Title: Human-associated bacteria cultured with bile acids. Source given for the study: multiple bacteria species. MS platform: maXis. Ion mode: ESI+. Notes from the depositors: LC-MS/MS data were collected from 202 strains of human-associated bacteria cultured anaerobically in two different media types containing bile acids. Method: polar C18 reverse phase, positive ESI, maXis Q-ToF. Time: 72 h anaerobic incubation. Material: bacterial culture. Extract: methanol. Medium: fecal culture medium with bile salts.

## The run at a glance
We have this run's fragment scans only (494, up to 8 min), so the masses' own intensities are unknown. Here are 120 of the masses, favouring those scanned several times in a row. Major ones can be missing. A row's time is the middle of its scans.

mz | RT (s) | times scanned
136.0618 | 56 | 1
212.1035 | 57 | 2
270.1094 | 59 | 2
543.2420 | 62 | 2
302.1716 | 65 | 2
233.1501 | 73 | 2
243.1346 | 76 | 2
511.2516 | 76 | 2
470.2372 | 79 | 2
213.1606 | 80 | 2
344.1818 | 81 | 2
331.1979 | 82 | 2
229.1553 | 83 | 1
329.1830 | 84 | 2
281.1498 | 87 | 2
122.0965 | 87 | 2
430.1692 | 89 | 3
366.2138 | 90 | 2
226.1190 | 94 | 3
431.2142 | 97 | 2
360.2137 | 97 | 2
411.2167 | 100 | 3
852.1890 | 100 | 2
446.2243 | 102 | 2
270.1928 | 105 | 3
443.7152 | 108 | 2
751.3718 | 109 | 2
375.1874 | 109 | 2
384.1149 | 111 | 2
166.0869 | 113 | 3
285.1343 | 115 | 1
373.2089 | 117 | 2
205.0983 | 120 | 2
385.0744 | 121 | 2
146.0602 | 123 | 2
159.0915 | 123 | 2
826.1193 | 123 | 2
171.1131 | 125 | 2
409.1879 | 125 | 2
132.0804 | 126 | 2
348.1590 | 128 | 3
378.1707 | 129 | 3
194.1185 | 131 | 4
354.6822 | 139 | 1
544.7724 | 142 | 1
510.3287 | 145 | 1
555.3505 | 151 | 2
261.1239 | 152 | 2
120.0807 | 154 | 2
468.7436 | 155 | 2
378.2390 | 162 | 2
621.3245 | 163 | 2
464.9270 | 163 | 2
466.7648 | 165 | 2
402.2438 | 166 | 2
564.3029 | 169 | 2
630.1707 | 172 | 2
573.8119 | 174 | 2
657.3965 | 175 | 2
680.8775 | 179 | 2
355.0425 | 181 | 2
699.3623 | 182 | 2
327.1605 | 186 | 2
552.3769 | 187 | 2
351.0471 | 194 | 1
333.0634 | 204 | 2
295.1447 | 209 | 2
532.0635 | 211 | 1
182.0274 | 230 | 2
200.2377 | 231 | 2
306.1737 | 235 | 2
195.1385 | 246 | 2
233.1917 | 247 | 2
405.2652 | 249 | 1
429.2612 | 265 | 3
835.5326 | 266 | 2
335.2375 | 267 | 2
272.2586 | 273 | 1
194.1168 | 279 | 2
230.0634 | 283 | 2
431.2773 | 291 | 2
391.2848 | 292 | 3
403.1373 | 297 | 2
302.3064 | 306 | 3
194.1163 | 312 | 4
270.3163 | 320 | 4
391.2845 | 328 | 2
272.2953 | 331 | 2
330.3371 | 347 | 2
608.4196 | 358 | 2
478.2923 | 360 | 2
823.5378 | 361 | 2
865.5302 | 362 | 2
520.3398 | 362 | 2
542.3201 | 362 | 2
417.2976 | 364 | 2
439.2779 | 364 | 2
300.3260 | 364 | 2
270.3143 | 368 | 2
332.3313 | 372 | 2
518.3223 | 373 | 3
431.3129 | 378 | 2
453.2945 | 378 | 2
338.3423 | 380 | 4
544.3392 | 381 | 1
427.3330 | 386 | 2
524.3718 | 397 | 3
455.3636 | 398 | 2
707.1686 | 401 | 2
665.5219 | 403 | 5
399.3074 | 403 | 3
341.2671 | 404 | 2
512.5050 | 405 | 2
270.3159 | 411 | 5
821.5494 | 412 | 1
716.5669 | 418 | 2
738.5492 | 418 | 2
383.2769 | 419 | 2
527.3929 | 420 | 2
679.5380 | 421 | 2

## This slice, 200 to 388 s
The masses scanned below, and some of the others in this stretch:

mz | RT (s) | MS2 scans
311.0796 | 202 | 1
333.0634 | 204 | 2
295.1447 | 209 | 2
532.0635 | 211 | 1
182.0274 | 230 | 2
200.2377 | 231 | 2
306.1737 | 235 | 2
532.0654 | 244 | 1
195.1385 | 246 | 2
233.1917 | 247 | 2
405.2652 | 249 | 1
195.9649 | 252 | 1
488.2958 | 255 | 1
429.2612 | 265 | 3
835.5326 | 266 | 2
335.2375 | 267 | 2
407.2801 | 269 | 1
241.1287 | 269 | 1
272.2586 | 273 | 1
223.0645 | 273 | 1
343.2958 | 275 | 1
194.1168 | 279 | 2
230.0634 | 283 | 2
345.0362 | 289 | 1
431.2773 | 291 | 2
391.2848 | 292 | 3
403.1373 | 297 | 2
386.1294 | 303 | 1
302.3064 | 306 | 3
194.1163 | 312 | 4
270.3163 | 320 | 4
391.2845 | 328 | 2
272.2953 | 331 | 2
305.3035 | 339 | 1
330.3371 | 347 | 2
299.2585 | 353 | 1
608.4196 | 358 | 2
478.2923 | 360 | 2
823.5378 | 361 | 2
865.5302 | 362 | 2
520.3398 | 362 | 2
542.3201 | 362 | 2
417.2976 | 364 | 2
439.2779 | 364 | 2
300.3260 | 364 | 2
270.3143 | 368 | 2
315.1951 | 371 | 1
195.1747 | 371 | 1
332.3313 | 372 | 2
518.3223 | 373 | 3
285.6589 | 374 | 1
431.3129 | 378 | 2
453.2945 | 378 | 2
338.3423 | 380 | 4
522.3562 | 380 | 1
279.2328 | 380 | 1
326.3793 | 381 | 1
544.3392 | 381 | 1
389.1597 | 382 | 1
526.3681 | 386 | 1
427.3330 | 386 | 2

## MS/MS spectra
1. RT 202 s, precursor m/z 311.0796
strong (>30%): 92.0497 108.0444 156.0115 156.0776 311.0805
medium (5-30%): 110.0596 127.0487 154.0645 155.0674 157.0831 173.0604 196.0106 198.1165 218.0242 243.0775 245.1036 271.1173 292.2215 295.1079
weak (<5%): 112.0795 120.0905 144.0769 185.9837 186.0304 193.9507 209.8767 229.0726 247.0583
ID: C12H14N4O4S, [M+H]+: Sulfadimethoxine or an isomer (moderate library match). COc1cc(NS(=O)(=O)c2ccc(N)cc2)nc(OC)n1 Ambiguous: Sulfadoxine (COc1ncnc(NS(=O)(=O)c2ccc(N)cc2)c1OC) fits too. Belongs to Benzenoids / Benzene and substituted derivatives.
Assigned peaks: m/z 311.0805 C12H15N4O4S+ precursor | m/z 245.1036 C12H13N4O2+ | m/z 218.0242 C9H6N4OS+• | m/z 156.0115 C6H6NO2S+ | m/z 110.0596 C6H8NO+ | m/z 108.0444 C6H6NO+ | m/z 92.0497 C6H6N+

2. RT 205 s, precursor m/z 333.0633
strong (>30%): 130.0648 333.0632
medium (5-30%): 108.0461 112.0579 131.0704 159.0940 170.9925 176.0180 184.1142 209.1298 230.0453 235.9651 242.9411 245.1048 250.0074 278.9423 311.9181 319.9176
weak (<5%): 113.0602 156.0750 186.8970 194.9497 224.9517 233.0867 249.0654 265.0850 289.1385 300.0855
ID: Appears at about the same time as scan 1, and together they fit one molecule, C12H14N4O4S, as [M+H]+ there and [M+Na]+ here. That would make the ion C12H14N4NaO4S+.

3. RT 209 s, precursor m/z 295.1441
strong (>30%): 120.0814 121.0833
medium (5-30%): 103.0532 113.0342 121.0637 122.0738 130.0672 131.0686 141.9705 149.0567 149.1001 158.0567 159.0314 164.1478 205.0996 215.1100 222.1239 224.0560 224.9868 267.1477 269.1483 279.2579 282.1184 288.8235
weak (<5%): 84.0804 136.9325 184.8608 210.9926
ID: Likely formula C18H18N2O2 ([M+H]+, ion C18H19N2O2+). (p = 0.76).
Assigned peaks: m/z 267.1477 C17H19N2O+ | m/z 121.0637 C8H9O+ | m/z 120.0814 C8H10N+ | m/z 113.0342 C4H5N2O2+ | m/z 103.0532 C8H7+ | m/z 84.0804 C5H10N+

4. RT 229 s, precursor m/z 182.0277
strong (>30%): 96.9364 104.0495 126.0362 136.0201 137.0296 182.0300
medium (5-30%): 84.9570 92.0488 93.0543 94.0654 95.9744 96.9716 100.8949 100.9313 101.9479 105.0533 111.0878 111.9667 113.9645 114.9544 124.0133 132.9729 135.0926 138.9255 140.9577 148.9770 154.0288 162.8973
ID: Losses from the precursor: C5H8 to 113.9645. Fragments with one fitting formula: 104.0495 C7H6N+, 94.0654 C6H8N+, 92.0488 C6H6N+. No formula scored well. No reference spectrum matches.

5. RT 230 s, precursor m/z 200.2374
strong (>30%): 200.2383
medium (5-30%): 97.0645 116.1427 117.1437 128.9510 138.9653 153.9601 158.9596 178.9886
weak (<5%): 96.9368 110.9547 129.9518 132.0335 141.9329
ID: Best ion formula, uncertain: C13H30N+.

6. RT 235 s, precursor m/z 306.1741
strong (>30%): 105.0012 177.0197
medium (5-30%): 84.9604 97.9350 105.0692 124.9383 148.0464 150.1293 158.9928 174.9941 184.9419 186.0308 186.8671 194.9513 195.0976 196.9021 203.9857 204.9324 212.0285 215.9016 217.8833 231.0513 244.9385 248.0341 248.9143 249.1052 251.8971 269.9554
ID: Best ion formula, uncertain: C14H28NO4S+. A better scan would help confirm this. (p = 0.75).
Assigned peaks: m/z 105.0692 C8H9+ | m/z 105.0012 C3H5O2S+

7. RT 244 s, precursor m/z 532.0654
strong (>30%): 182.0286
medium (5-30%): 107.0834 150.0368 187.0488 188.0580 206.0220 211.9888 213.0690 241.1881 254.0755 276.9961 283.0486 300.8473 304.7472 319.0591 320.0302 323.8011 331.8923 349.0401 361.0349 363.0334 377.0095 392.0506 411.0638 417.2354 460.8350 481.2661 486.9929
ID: No formula scored well. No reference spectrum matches.

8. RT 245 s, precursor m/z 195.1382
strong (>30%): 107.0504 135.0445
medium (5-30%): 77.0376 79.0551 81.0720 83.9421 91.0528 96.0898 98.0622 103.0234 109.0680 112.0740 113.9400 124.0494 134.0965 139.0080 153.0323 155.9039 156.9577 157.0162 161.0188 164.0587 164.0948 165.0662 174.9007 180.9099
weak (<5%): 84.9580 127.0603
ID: Best ion formula, uncertain: C12H19O2+. Much of the strong signal is not assigned to this ion.

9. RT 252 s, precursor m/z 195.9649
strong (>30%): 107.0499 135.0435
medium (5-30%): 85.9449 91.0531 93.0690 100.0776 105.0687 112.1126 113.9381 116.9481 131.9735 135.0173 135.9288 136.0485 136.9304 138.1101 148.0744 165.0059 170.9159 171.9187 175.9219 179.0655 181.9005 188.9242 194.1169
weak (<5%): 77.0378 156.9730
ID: No formula scored well. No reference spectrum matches.

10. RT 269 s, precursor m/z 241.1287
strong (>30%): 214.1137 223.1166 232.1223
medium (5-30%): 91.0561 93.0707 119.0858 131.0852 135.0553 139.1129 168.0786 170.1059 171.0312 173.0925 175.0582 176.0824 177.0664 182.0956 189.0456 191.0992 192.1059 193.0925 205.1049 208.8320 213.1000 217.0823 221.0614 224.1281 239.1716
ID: No formula scored well. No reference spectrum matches.

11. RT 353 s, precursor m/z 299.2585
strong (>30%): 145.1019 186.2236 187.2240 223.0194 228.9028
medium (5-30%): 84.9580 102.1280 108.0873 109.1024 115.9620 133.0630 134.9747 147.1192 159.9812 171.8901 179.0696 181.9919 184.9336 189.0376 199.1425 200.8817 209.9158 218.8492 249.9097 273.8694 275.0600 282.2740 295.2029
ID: Best ion formula, uncertain: C18H35O3+.

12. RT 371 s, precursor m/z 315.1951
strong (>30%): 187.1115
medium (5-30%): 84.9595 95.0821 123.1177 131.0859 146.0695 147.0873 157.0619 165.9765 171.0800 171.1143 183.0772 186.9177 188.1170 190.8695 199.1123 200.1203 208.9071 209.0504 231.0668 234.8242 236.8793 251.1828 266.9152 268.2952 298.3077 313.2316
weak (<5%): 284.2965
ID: [M+H]+ of C20H26O3; a weak lead is CC(C)c1ccc2c(c1)C(=O)CC1C(C)(C(=O)O)CCCC21C or something close to it. (p = 0.56).
Assigned peaks: m/z 199.1123 C14H15O+ | m/z 187.1115 C13H15O+ | m/z 171.0800 C12H11O+ | m/z 131.0859 C10H11+
Ranked candidates for C20H26O3 [M+H]+: CC(C)c1ccc2c(c1)C(=O)CC1C(C)(C(=O)O)CCCC21C, p=0.22 | something else, p=0.78

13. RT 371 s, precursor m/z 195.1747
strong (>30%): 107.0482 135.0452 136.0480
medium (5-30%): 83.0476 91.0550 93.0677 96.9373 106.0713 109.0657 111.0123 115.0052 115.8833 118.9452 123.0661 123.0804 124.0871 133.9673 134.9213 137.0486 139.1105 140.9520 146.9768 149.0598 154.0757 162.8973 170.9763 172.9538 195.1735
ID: Best ion formula, uncertain: C13H23O+. Much of the strong signal is not assigned to this ion.

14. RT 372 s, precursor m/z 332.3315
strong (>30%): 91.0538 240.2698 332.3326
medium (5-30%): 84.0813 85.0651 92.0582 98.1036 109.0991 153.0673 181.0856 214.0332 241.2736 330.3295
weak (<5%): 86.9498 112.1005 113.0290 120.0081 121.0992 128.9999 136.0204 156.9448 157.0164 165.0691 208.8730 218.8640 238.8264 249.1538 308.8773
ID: [M]+ of C23H42N; probably Benzyl-dimethyl-tetradecylammonium, CCCCCCCCCCCCCC[N+](C)(C)Cc1ccccc1 or a near isomer. (p = 0.83). Likely class: Benzene and substituted derivatives. A better scan would help confirm this.
Assigned peaks: m/z 332.3326 C23H42N+ precursor | m/z 240.2698 C16H34N+ | m/z 91.0538 C7H7+ | m/z 84.0813 C5H10N+
Ranked candidates for C23H42N [M]+: Benzyl-dimethyl-tetradecylammonium, CCCCCCCCCCCCCC[N+](C)(C)Cc1ccccc1, p=0.35 | benzyl-dodecyl-methyl-propylazanium, CCCCCCCCCCCC[N+](C)(CCC)Cc1ccccc1, p=0.03 | something else, p=0.62

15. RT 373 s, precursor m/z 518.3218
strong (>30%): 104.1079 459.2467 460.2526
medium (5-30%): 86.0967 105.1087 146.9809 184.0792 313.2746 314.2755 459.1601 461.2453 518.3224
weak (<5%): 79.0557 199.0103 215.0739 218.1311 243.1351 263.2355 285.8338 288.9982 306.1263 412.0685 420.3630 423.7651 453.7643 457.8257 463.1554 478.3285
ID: Ion formula C24H50NNaO7P+; adduct and structure open. A better scan would help confirm this.

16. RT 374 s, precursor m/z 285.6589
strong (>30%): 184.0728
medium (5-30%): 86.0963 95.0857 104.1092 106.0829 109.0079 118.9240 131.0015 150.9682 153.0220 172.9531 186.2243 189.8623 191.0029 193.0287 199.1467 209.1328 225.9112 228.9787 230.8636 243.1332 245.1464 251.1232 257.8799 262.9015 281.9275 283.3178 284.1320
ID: No formula scored well. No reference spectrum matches.

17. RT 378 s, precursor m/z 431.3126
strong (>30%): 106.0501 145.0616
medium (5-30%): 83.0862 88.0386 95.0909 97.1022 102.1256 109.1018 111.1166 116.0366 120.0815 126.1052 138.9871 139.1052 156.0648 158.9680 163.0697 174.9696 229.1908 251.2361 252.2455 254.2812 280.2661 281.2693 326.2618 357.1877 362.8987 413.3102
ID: Best ion formula, uncertain: C22H43N2O6+. A better scan would help confirm this. (p = 0.79).
Assigned peaks: m/z 251.2361 C17H31O+ | m/z 229.1908 C12H25N2O2+ | m/z 156.0648 C7H10NO3+ | m/z 145.0616 C5H9N2O3+ | m/z 120.0815 C8H10N+ | m/z 116.0366 C7H4N2+• | m/z 111.1166 C8H15+ | m/z 109.1018 C8H13+ | m/z 106.0501 C3H8NO3+ | m/z 88.0386 C3H6NO2+ | m/z 83.0862 C6H11+

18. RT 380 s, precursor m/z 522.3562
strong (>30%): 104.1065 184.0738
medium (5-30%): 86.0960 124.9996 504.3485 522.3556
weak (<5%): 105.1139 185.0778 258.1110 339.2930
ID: Lipid: LPC 18:1 (C26H52NO7P, [M+H]+).
Assigned peaks: m/z 522.3556 C26H53NO7P+ precursor | m/z 184.0738 C5H15NO4P+ | m/z 124.9996 C2H6O4P+ | m/z 104.1065 C5H14NO+ | m/z 86.0960 C5H12N+

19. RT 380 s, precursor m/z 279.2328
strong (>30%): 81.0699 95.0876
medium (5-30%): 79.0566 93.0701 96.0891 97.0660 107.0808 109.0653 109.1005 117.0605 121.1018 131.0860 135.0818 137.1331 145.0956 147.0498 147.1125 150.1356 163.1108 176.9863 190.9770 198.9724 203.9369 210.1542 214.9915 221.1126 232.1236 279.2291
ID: Ion formula C18H31O2+; adduct and structure open. Much of the strong signal is not assigned to this ion.

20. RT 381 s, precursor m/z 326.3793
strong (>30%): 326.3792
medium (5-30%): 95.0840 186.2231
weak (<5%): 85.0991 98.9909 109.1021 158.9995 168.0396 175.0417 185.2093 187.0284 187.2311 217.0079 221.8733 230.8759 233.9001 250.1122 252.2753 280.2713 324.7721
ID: Ion formula C22H48N+; adduct and structure open. A better scan would help confirm this.

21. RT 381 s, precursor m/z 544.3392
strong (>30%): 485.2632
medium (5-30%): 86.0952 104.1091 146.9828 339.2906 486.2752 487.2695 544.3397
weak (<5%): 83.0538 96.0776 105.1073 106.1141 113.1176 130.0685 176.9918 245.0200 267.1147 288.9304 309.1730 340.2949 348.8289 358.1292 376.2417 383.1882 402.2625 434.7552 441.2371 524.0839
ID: Comes out with scan 18, and together they fit one molecule, C26H52NO7P, as [M+H]+ there and [M+Na]+ here. A weak lead: LPC 18:1, C26H52NO7P, [M+Na]+. (p = 0.56).
Assigned peaks: m/z 544.3397 C26H52NNaO7P+ precursor | m/z 485.2632 C23H43NaO7P+ | m/z 339.2906 C21H39O3+

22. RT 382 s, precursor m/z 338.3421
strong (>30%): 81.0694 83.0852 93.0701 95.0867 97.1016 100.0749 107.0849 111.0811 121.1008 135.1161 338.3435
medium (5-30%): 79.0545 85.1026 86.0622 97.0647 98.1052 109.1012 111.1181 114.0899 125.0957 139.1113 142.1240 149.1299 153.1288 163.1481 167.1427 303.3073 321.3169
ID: Likely formula C22H43NO ([M+H]+, ion C22H44NO+). (p = 0.96). Likely class: Fatty Acyls.
Assigned peaks: m/z 338.3435 C22H44NO+ precursor | m/z 167.1427 C11H19O+ | m/z 163.1481 C12H19+ | m/z 139.1113 C9H15O+ | m/z 135.1161 C10H15+ | m/z 125.0957 C8H13O+ | m/z 121.1008 C9H13+ | m/z 111.0811 C7H11O+ | m/z 109.1012 C8H13+ | m/z 107.0849 C8H11+ | m/z 100.0749 C5H10NO+ | m/z 97.1016 C7H13+ | m/z 97.0647 C6H9O+ | m/z 93.0701 C7H9+ | m/z 83.0852 C6H11+ | m/z 81.0694 C6H9+ | m/z 79.0545 C6H7+

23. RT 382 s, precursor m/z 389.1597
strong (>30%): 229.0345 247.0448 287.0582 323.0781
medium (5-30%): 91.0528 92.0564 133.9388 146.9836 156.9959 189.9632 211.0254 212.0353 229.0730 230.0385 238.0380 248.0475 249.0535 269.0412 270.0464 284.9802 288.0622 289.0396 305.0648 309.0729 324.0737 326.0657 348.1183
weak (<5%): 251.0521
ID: Tentative formulas, best first: C20H23F2N4S+ 0.87. Top candidate: [M+H]+ of C20H22F2N4S. If C20H23F2N4S+: assigned ions: 305.0648 C14H11F2N4S+, 247.0448 C11H8FN4S+, 229.0345 C8H7F2N4S+. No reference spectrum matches.

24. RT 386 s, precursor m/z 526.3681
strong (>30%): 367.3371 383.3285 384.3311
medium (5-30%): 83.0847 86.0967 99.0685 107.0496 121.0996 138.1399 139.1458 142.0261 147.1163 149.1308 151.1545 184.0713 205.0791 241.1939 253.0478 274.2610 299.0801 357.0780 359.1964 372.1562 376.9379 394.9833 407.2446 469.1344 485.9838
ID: Best ion formula, uncertain: C26H57NO5PS+. A better scan would help confirm this. (p = 0.70).
Assigned peaks: m/z 367.3371 C24H47S+ | m/z 241.1939 C18H25+ | m/z 147.1163 C11H15+ | m/z 142.0261 C2H9NO4P+ | m/z 107.0496 C7H7O+ | m/z 86.0967 C5H12N+ | m/z 83.0847 C6H11+
Ranked candidates for C26H56NO5PS [M+H]+: CCCCCCCCCCCCCCCCSCC(COC)COP(=O)([O-])OCC[N+](C)(C)C, p=0.29 | CCCCCCCCCCCCCCCCSCC(COP(=O)([O-])OCC[N+](C)(C)C)OCC, p=0.03 | something else, p=0.68

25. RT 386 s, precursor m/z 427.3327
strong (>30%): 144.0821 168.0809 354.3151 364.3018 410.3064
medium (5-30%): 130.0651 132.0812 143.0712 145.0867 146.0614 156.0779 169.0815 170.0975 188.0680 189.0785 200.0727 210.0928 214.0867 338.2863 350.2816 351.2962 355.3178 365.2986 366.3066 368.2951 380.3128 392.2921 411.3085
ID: Best ion formula, uncertain: C27H43N2O2+. A better scan would help confirm this. (p = 0.83).
Assigned peaks: m/z 410.3064 C27H40NO2+ | m/z 392.2921 C27H38NO+ | m/z 368.2951 C25H38NO+ | m/z 354.3151 C25H40N+ | m/z 214.0867 C13H12NO2+ | m/z 168.0809 C12H10N+ | m/z 132.0812 C9H10N+ | m/z 130.0651 C9H8N+

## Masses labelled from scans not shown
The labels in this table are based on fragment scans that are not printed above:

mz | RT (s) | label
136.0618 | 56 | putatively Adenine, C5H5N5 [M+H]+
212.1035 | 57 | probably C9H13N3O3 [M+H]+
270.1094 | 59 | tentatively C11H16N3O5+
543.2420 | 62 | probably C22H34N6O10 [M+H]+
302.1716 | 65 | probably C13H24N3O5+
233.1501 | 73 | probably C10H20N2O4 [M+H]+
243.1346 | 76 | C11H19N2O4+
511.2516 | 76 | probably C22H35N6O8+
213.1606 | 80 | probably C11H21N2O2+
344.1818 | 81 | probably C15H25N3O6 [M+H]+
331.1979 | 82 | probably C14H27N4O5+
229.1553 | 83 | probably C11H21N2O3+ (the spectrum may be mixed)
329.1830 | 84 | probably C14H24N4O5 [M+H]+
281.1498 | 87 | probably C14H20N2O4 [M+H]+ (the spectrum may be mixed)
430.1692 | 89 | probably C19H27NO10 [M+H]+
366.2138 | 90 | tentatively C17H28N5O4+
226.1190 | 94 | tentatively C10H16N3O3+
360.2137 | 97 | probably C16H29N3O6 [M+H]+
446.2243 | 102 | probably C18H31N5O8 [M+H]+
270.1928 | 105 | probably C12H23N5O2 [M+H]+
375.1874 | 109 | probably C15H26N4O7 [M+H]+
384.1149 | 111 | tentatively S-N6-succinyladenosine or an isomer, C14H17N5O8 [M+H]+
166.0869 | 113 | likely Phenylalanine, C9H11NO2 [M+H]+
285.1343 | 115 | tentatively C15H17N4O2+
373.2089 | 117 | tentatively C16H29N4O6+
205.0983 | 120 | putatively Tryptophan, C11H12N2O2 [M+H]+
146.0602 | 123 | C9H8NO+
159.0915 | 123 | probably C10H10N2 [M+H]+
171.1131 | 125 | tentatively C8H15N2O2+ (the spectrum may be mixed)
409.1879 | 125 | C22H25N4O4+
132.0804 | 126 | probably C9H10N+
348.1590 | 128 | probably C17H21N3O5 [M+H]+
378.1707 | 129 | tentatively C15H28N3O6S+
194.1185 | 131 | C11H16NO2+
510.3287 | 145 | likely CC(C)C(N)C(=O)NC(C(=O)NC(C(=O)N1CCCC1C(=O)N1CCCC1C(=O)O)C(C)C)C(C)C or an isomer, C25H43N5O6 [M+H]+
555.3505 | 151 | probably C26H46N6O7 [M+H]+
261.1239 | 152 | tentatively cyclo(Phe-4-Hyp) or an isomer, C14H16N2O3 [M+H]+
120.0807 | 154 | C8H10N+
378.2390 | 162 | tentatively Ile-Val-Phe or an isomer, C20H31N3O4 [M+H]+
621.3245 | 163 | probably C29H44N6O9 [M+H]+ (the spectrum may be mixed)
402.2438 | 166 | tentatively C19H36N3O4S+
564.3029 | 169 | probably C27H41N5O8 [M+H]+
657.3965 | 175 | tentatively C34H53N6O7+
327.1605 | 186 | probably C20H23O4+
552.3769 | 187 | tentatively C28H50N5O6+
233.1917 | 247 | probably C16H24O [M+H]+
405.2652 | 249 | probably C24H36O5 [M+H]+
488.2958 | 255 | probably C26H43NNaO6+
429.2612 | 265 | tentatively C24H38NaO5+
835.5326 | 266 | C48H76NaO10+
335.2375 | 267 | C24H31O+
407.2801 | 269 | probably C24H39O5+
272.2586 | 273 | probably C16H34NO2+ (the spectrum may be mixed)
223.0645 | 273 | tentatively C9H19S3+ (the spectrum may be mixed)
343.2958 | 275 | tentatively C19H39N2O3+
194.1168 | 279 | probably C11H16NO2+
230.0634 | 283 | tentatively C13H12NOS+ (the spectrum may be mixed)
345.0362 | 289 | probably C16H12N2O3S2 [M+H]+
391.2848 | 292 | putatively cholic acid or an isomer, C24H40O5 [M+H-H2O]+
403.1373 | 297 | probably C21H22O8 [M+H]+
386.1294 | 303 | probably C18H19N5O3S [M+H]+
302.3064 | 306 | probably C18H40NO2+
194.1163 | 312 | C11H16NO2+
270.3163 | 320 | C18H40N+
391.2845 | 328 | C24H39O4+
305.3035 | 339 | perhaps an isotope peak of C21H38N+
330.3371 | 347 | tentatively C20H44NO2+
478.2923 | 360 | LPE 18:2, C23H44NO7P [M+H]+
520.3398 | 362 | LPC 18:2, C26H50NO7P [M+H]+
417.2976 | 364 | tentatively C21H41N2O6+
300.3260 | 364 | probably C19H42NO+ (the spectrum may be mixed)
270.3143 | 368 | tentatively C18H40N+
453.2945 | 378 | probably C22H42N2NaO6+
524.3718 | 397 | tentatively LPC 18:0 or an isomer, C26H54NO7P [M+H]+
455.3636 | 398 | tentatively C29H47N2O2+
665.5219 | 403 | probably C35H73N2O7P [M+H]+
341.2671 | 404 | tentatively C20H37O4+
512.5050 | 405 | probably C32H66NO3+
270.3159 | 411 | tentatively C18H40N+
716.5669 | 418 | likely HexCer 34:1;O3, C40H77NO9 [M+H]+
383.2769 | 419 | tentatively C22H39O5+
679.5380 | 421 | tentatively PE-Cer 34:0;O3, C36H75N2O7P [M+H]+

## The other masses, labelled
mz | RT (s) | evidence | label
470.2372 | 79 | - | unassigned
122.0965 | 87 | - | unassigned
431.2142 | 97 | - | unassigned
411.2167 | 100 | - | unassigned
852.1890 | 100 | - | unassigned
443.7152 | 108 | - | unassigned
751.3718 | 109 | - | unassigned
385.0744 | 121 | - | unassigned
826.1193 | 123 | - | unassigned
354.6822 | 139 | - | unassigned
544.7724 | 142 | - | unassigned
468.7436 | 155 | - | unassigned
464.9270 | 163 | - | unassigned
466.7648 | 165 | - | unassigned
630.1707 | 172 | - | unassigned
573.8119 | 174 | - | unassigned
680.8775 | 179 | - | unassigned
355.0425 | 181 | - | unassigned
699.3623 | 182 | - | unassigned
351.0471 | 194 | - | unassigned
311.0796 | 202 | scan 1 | tentatively Sulfadimethoxine or an isomer, C12H14N4O4S [M+H]+, often an added standard
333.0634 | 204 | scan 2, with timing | probably [M+Na]+ of the molecule that gives 311.0796 (tentatively Sulfadimethoxine or an isomer), often an added standard
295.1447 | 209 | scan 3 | probably C18H18N2O2 [M+H]+
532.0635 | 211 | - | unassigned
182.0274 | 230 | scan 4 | unassigned
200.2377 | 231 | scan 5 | tentatively C13H30N+
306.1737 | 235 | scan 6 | tentatively C14H28NO4S+
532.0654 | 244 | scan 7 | unassigned
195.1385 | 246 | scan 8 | tentatively C12H19O2+ (the spectrum may be mixed)
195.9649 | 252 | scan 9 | unassigned
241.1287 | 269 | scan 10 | unassigned
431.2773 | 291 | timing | probably [M+Na]+ of the molecule that gives 391.2848 (putatively cholic acid or an isomer)
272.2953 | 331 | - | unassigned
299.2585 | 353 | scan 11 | tentatively C18H35O3+
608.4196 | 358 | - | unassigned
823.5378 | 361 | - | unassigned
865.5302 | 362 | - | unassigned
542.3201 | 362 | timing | probably [M+Na]+ of the molecule that gives 520.3398 (LPC 18:2)
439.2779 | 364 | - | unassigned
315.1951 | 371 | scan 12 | tentatively CC(C)c1ccc2c(c1)C(=O)CC1C(C)(C(=O)O)CCCC21C or an isomer, C20H26O3 [M+H]+
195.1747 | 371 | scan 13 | tentatively C13H23O+ (the spectrum may be mixed)
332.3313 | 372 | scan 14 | likely Benzyl-dimethyl-tetradecylammonium or an isomer, C23H42N [M]+, usually a lab contaminant
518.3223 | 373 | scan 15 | probably C24H50NNaO7P+
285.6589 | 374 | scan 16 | unassigned
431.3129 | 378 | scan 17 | tentatively C22H43N2O6+
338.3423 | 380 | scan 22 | probably C22H43NO [M+H]+
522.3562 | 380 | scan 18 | LPC 18:1, C26H52NO7P [M+H]+
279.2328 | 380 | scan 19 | probably C18H31O2+ (the spectrum may be mixed)
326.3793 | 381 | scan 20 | probably C22H48N+
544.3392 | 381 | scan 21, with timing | probably [M+Na]+ of the molecule that gives 522.3562 (LPC 18:1)
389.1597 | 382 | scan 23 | unassigned
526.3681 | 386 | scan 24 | tentatively C26H57NO5PS+
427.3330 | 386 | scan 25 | tentatively C27H43N2O2+
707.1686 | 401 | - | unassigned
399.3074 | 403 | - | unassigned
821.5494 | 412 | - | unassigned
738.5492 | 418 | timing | probably [M+Na]+ of the molecule that gives 716.5669 (likely HexCer 34:1;O3)
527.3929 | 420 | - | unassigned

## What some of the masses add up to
- At 202 s, 2 masses probably come from one molecule, tentatively Sulfadimethoxine or an isomer (C12H14N4O4S), often an added standard: 311.0796 [M+H]+ and 333.0634 [M+Na]+.
- At 292 s, 2 masses probably come from one molecule, putatively cholic acid or an isomer (C24H40O5): 391.2848 [M+H-H2O]+ and 431.2773 [M+Na]+.
- At 362 s, 2 masses probably come from one molecule, LPC 18:2 (C26H50NO7P): 520.3398 [M+H]+ and 542.3201 [M+Na]+.
- At 380 s, 2 masses probably come from one molecule, LPC 18:1 (C26H52NO7P): 522.3562 [M+H]+ and 544.3392 [M+Na]+.
- At 418 s, 2 masses probably come from one molecule, likely HexCer 34:1;O3 (C40H77NO9): 716.5669 [M+H]+ and 738.5492 [M+Na]+.